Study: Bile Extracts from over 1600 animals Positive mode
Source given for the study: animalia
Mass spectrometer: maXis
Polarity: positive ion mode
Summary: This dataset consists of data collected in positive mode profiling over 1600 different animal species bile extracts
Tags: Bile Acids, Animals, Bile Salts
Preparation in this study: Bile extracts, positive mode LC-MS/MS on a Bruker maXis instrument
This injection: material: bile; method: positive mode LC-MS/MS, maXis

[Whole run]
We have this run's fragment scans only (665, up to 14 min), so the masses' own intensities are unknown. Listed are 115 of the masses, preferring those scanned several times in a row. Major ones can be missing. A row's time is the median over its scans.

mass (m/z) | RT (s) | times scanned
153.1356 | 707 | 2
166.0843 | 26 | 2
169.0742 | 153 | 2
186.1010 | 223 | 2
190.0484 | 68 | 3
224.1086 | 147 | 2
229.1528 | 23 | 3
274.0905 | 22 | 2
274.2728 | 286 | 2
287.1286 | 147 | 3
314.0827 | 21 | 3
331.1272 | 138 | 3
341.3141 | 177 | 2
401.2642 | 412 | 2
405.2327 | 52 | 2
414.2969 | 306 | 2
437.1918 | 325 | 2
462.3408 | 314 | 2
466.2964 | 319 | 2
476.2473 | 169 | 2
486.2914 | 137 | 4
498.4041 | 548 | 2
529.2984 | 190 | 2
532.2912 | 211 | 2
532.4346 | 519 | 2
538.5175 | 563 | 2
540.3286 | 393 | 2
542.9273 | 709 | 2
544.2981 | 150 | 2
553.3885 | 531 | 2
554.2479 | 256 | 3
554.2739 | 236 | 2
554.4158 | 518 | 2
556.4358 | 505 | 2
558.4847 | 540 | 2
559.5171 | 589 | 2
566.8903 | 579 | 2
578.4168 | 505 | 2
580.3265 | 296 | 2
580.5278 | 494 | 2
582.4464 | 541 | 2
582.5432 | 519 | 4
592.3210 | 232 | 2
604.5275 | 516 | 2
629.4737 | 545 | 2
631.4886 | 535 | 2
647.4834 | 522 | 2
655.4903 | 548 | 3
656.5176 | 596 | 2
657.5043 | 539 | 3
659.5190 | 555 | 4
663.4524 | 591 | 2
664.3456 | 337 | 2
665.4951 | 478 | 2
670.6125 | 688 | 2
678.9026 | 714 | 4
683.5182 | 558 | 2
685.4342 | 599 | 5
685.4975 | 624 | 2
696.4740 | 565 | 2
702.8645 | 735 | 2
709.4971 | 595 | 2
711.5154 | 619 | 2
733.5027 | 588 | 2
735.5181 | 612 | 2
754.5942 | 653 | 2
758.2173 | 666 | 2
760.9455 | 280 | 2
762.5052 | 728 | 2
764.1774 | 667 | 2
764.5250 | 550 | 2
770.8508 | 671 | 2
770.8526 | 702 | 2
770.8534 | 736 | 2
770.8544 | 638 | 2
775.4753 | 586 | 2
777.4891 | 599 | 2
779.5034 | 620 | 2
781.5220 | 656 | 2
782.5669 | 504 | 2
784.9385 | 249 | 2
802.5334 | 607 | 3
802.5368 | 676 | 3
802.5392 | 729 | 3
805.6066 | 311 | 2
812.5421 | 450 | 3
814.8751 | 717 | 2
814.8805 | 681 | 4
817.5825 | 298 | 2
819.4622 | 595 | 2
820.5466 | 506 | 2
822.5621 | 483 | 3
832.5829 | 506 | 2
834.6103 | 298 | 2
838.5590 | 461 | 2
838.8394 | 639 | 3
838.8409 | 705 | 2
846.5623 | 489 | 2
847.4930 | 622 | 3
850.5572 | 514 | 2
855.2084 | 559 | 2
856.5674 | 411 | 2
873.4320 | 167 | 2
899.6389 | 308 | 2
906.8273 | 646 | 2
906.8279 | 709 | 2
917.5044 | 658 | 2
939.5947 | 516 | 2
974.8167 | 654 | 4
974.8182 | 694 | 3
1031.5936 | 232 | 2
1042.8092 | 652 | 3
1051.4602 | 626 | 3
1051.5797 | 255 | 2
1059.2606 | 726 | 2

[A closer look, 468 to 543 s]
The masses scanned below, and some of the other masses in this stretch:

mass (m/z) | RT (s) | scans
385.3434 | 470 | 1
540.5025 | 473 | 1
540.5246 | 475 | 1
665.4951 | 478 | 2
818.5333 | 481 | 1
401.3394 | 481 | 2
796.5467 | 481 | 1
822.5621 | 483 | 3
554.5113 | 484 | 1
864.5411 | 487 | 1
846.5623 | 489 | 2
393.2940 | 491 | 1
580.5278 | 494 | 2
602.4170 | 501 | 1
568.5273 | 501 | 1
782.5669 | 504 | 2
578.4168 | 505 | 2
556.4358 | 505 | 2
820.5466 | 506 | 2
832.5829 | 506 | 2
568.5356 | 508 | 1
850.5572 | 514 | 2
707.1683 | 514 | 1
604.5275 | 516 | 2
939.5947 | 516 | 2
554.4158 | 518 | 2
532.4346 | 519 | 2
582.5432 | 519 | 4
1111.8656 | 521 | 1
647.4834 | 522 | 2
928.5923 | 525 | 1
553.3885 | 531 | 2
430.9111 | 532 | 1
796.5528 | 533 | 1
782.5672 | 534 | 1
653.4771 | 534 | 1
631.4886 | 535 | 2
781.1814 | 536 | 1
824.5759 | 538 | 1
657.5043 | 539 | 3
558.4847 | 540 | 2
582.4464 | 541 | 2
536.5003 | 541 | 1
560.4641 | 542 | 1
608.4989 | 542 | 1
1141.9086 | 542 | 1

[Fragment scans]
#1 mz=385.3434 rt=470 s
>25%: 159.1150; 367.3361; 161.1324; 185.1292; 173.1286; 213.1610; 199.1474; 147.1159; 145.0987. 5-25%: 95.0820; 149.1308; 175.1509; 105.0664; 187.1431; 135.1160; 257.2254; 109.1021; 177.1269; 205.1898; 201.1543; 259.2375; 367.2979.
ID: Ion formula C27H45O+; adduct and structure open.
Assigned peaks:
m/z 367.3361 C27H43+ (H2O lost)
m/z 257.2254 C19H29+
m/z 213.1610 C16H21+
m/z 199.1474 C15H19+
m/z 177.1269 C12H17O+
m/z 161.1324 C12H17+
m/z 159.1150 C12H15+
m/z 149.1308 C11H17+
m/z 147.1159 C11H15+
m/z 135.1160 C10H15+
m/z 109.1021 C8H13+

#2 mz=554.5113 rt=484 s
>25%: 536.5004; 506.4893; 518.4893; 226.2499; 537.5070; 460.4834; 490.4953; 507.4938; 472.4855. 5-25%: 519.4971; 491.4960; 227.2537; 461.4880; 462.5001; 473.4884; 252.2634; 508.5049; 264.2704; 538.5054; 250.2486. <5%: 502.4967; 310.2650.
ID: Ion C34H68NO4+, likely [M+H]+ of C34H67NO4; structure open.
Assigned peaks:
m/z 536.5004 C34H66NO3+ (H2O lost)
m/z 518.4893 C34H64NO2+ (2 H2O lost)
m/z 508.5049 C33H66NO2+ (CH2O2 lost)
m/z 506.4893 C33H64NO2+ (CH4O2 lost)
m/z 490.4953 C33H64NO+ (CH2O2 + H2O lost)
m/z 472.4855 C33H62N+
m/z 462.5001 C32H64N+ (C2H4O4 lost)
m/z 460.4834 C32H62N+ (C2H6O4 lost)
m/z 264.2704 C18H34N+
m/z 226.2499 C15H32N+

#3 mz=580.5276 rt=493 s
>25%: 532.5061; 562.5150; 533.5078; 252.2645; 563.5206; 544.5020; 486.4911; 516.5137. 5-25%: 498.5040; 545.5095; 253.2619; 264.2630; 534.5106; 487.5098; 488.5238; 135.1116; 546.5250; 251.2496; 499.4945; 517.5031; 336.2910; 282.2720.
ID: Ion C36H70NO4+, likely [M+H]+ of C36H69NO4; structure open.
Assigned peaks:
m/z 562.5150 C36H68NO3+ (H2O lost)
m/z 544.5020 C36H66NO2+ (2 H2O lost)
m/z 532.5061 C35H66NO2+ (CH4O2 lost)
m/z 517.5031 C35H65O2+ (CH5NO2 lost)
m/z 516.5137 C35H66NO+ (CH2O2 + H2O lost)
m/z 498.5040 C35H64N+
m/z 488.5238 C34H66N+ (C2H4O4 lost)
m/z 486.4911 C30H64NO3+ (C6H6O lost)
m/z 336.2910 C21H38NO2+

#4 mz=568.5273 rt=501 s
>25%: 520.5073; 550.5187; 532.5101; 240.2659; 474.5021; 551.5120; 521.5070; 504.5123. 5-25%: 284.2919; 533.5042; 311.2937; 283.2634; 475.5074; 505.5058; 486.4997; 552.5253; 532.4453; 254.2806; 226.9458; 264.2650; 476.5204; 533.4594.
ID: Tentative composition C35H70NO4+.
Assigned peaks:
m/z 550.5187 C35H68NO3+ (H2O lost)
m/z 532.5101 C35H66NO2+ (2 H2O lost)
m/z 520.5073 C34H66NO2+ (CH4O2 lost)
m/z 504.5123 C34H66NO+ (CH2O2 + H2O lost)
m/z 486.4997 C34H64N+
m/z 476.5204 C33H66N+ (C2H4O4 lost)
m/z 474.5021 C33H64N+ (C2H6O4 lost)
m/z 311.2937 C20H39O2+
m/z 284.2919 C18H38NO+
m/z 283.2634 C18H35O2+
m/z 240.2659 C16H34N+

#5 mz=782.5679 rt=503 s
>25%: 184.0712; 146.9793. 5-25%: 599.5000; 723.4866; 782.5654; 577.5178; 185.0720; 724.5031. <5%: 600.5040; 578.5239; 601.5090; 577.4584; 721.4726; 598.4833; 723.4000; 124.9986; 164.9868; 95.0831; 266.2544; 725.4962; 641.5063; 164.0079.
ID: Ion formula C42H82NNaO8P+; adduct and structure open.
Assigned peaks:
m/z 782.5654 C42H82NNaO8P+ precursor
m/z 723.4866 C39H73NaO8P+ (C3H9N lost)

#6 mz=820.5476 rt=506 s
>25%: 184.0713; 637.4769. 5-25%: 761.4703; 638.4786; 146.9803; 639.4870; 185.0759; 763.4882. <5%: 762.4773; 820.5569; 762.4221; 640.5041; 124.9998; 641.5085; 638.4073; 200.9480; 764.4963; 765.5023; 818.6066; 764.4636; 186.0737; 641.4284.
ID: Ion formula C44H80NNaO9P+; adduct and structure open.
Assigned peaks:
m/z 763.4882 C41H73NaO9P+ (C3H7N lost)
m/z 761.4703 C41H71NaO9P+ (C3H9N lost)
m/z 146.9803 C2H5NaO4P+

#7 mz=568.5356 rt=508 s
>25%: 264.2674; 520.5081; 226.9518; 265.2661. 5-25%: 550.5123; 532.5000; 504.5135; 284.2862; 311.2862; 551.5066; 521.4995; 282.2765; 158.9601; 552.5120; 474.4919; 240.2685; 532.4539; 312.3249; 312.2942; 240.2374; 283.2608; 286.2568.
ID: Tentative composition C35H70NO4+. This scan alone may not settle the call.
Assigned peaks:
m/z 551.5066 C35H67O4+ (NH3 lost)
m/z 550.5123 C35H68NO3+ (H2O lost)
m/z 520.5081 C34H66NO2+ (CH4O2 lost)
m/z 504.5135 C34H66NO+ (CH2O2 + H2O lost)
m/z 312.3249 C20H42NO+
m/z 283.2608 C18H35O2+
m/z 282.2765 C18H36NO+
m/z 264.2674 C18H34N+
m/z 240.2685 C16H34N+

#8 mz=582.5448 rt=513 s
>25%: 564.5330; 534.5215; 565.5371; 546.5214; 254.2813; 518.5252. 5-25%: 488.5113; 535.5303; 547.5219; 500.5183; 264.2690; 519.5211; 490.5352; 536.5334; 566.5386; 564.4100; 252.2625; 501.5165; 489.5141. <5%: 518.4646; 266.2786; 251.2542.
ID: Ion C36H72NO4+, likely [M+H]+ of C36H71NO4; structure open.
Structure candidates for C36H71NO4 [M+H]+, most likely first:
CCCCCCCCCCCCCC=CC(O)C(CO)NC(CCCCCCCCCCCCCCCC)C(=O)O (in silico): 13%
none of these: 87%
Assigned peaks:
m/z 564.5330 C36H70NO3+ (H2O lost)
m/z 546.5214 C36H68NO2+ (2 H2O lost)
m/z 534.5215 C35H68NO2+ (CH4O2 lost)
m/z 518.5252 C35H68NO+ (CH2O2 + H2O lost)
m/z 500.5183 C35H66N+
m/z 490.5352 C34H68N+ (C2H4O4 lost)
m/z 264.2690 C18H34N+
m/z 254.2813 C17H36N+

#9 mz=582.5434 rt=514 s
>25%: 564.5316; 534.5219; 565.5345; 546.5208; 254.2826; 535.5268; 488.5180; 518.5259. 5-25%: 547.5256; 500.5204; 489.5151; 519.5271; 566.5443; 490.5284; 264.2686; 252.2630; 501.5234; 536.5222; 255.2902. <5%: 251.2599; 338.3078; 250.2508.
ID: Ion C36H72NO4+, likely [M+H]+ of C36H71NO4; structure open.
Structure candidates for C36H71NO4 [M+H]+, most likely first:
CCCCCCCCCCCCCC=CC(O)C(CO)NC(CCCCCCCCCCCCCCCC)C(=O)O (in silico): 13%
none of these: 87%
Assigned peaks:
m/z 564.5316 C36H70NO3+ (H2O lost)
m/z 546.5208 C36H68NO2+ (2 H2O lost)
m/z 534.5219 C35H68NO2+ (CH4O2 lost)
m/z 518.5259 C35H68NO+ (CH2O2 + H2O lost)
m/z 500.5204 C35H66N+
m/z 490.5284 C34H68N+ (C2H4O4 lost)
m/z 488.5180 C34H66N+ (C2H6O4 lost)
m/z 264.2686 C18H34N+
m/z 254.2826 C17H36N+

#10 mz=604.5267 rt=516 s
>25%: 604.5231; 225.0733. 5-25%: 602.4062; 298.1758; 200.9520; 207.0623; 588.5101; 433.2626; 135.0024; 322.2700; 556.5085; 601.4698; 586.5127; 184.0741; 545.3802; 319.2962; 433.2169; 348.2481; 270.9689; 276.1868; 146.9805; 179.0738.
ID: Comes out with scan 8, and together they fit one molecule, C36H71NO4, as [M+H]+ there and [M+Na]+ here. The ion is then C36H71NNaO4+.

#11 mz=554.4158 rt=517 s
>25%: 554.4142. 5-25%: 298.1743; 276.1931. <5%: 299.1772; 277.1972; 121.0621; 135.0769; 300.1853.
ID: Ion C33H57NNaO4+, likely [M+Na]+ of C33H57NO4; structure open.
Assigned peaks:
m/z 554.4142 C33H57NNaO4+ precursor
m/z 298.1743 C17H25NNaO2+
m/z 121.0621 C6H10NaO+

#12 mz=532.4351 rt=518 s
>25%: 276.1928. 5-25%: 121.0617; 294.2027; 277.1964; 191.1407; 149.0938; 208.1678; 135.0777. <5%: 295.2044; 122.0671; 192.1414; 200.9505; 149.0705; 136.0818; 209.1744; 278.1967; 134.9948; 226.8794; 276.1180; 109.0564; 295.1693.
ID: Elutes with scan 11, and the two masses fit one molecule, C33H57NO4, as [M+Na]+ there and [M+H]+ here. The ion is then C33H58NO4+.
Assigned peaks:
m/z 294.2027 C17H28NO3+
m/z 276.1928 C17H26NO2+
m/z 208.1678 C13H22NO+
m/z 191.1407 C13H19O+

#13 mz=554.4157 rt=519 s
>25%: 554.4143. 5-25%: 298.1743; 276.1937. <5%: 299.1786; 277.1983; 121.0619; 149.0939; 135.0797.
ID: Ion C33H57NNaO4+, likely [M+Na]+ of C33H57NO4; structure open.
Assigned peaks:
m/z 554.4143 C33H57NNaO4+ precursor
m/z 298.1743 C17H25NNaO2+
m/z 121.0619 C6H10NaO+

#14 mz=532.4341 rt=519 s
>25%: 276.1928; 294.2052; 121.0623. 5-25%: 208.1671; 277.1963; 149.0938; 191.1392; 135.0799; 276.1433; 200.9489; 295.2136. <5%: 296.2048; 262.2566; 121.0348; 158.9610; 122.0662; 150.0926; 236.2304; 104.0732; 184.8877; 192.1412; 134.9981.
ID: Elutes with scan 11, and together they fit one molecule, C33H57NO4, as [M+Na]+ there and [M+H]+ here. That would make the ion C33H58NO4+.
Assigned peaks:
m/z 294.2052 C17H28NO3+
m/z 276.1928 C17H26NO2+
m/z 208.1671 C13H22NO+
m/z 135.0799 C9H11O+

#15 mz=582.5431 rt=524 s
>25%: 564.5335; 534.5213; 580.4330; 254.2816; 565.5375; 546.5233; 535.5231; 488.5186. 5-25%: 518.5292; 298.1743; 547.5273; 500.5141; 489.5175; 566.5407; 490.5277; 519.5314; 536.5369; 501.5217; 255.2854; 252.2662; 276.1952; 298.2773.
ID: Ion C36H72NO4+, likely [M+H]+ of C36H71NO4; structure open.
Assigned peaks:
m/z 564.5335 C36H70NO3+ (H2O lost)
m/z 546.5233 C36H68NO2+ (2 H2O lost)
m/z 536.5369 C35H70NO2+ (CH2O2 lost)
m/z 534.5213 C35H68NO2+ (CH4O2 lost)
m/z 518.5292 C35H68NO+ (CH2O2 + H2O lost)
m/z 500.5141 C35H66N+
m/z 488.5186 C34H66N+ (C2H6O4 lost)
m/z 254.2816 C17H36N+
m/z 252.2662 C17H34N+

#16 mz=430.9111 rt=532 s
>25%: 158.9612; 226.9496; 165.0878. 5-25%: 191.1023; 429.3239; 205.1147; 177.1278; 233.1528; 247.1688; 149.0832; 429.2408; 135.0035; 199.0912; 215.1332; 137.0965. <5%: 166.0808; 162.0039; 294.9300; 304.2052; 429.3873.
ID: Likely salt cluster ion.

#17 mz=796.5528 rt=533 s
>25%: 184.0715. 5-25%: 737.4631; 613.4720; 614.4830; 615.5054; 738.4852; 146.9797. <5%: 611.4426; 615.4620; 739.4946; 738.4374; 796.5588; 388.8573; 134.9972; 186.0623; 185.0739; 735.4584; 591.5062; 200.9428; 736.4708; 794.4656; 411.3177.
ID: Tentative composition C42H80NNaO9P+. This scan alone may not settle the call.
Assigned peaks:
m/z 739.4946 C39H73NaO9P+ (C3H7N lost)
m/z 737.4631 C39H71NaO9P+ (C3H9N lost)

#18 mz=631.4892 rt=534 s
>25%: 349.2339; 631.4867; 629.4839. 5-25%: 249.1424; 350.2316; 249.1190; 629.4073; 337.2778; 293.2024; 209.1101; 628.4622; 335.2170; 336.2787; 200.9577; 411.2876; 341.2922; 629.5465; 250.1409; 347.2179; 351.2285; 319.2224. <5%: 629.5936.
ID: Ion C37H68NaO6+, likely [M+Na]+ of C37H68O6; structure open. Class: Glycerolipids. This scan alone may not settle the call.
Assigned peaks:
m/z 631.4867 C37H68NaO6+ precursor
m/z 335.2170 C18H32NaO4+
m/z 319.2224 C18H32NaO3+

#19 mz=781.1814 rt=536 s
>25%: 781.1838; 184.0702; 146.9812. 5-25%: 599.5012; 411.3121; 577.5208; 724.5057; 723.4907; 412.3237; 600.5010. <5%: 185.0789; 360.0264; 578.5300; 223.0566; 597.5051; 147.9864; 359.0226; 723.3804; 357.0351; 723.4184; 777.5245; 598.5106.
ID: Likely siloxane background ion. This scan alone may not settle the call.

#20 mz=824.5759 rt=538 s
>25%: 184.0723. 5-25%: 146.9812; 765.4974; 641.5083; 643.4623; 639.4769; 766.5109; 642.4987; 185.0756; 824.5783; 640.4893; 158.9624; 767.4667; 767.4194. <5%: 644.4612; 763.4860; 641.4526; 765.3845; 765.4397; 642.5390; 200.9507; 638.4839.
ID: Ion C46H83NO9P+, likely [M+H]+ of C46H82NO9P; structure open.
Assigned peaks:
m/z 824.5783 C46H83NO9P+ precursor
m/z 765.4974 C43H74O9P+ (C3H9N lost)
m/z 644.4612 C35H67NO7P+
m/z 641.4526 C36H66O7P+

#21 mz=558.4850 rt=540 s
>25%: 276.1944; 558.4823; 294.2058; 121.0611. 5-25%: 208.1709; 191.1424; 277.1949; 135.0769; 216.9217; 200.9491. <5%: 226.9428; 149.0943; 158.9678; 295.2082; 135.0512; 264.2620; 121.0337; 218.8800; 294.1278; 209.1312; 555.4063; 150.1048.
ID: A weak lead: Cer 36:5;O2, C36H63NO3, [M+H]+. This scan alone may not settle the call.
Assigned peaks:
m/z 558.4823 C36H64NO3+ precursor
m/z 294.2058 C17H28NO3+
m/z 276.1944 C17H26NO2+
m/z 208.1709 C13H22NO+
m/z 191.1424 C13H19O+

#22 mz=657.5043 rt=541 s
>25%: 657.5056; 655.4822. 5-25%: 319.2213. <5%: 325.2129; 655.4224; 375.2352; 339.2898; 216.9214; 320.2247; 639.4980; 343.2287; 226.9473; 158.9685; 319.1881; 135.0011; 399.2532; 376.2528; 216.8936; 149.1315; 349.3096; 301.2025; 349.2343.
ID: Tentative composition C39H70NaO6+. This scan alone may not settle the call.

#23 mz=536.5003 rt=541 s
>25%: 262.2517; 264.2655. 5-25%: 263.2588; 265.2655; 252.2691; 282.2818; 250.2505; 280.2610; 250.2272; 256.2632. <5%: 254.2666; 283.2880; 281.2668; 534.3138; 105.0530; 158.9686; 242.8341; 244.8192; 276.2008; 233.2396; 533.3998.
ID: ceramide; Cer 34:2;O2; C34H65NO3; [M+H]+.
Assigned peaks:
m/z 282.2818 C18H36NO+
m/z 280.2610 C18H34NO+
m/z 264.2655 C18H34N+
m/z 262.2517 C18H32N+
m/z 256.2632 C16H34NO+
m/z 252.2691 C17H34N+
m/z 250.2505 C17H32N+

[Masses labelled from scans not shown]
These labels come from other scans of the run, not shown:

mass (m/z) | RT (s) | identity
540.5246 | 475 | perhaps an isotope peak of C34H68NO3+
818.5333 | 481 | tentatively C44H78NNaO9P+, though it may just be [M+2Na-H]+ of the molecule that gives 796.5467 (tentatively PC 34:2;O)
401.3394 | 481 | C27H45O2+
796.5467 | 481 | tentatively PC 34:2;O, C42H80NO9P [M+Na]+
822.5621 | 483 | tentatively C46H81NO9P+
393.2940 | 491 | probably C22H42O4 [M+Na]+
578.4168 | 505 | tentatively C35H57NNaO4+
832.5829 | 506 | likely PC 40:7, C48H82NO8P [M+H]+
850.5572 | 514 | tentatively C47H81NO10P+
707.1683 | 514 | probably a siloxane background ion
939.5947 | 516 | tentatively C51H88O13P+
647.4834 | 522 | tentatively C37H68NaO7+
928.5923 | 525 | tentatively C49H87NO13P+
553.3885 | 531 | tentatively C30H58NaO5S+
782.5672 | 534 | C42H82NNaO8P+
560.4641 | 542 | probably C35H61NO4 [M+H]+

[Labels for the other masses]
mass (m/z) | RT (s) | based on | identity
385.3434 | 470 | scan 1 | C27H45O+
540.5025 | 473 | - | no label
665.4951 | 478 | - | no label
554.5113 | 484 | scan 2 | probably C34H67NO4 [M+H]+
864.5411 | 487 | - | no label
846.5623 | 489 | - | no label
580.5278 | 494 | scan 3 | probably C36H69NO4 [M+H]+
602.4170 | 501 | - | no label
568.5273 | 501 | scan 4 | tentatively C35H70NO4+
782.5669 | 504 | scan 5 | C42H82NNaO8P+
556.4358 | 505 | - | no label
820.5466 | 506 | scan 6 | C44H80NNaO9P+
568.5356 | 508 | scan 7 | tentatively C35H70NO4+
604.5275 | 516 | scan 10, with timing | probably [M+Na]+ of the molecule that gives 582.5432 (C36H71NO4)
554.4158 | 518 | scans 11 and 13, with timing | probably [M+Na]+ of the molecule that gives 532.4346 (C33H57NO4)
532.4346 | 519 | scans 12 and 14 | probably C33H57NO4 [M+H]+
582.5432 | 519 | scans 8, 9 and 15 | probably C36H71NO4 [M+H]+
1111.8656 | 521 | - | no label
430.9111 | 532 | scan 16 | probably a salt cluster ion
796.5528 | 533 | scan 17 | tentatively C42H80NNaO9P+
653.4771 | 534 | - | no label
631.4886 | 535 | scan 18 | probably C37H68O6 [M+Na]+
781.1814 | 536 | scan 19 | probably a siloxane background ion
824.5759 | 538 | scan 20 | probably C46H82NO9P [M+H]+
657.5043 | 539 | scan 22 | tentatively C39H70NaO6+
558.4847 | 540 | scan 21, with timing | tentatively Cer 36:5;O2, C36H63NO3 [M+H]+, though it may just be [M+Na]+ of the molecule that gives 536.5003 (Cer 34:2;O2)
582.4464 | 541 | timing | probably [M+Na]+ of the molecule that gives 560.4641 (C35H61NO4)
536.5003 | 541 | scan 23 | Cer 34:2;O2, C34H65NO3 [M+H]+
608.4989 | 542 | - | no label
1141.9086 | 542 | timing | probably [2M+Na]+ of the molecule that gives 560.4641 (C35H61NO4)

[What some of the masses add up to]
- At 519 s, 2 masses probably come from one molecule, C33H57NO4: 532.4346 [M+H]+ and 554.4158 [M+Na]+.
- At 519 s, 2 masses probably come from one molecule, C36H71NO4: 582.5432 [M+H]+ and 604.5275 [M+Na]+.
- At 542 s, 3 masses probably come from one molecule, C35H61NO4: 560.4641 [M+H]+, 582.4464 [M+Na]+ and 1141.9086 [2M+Na]+.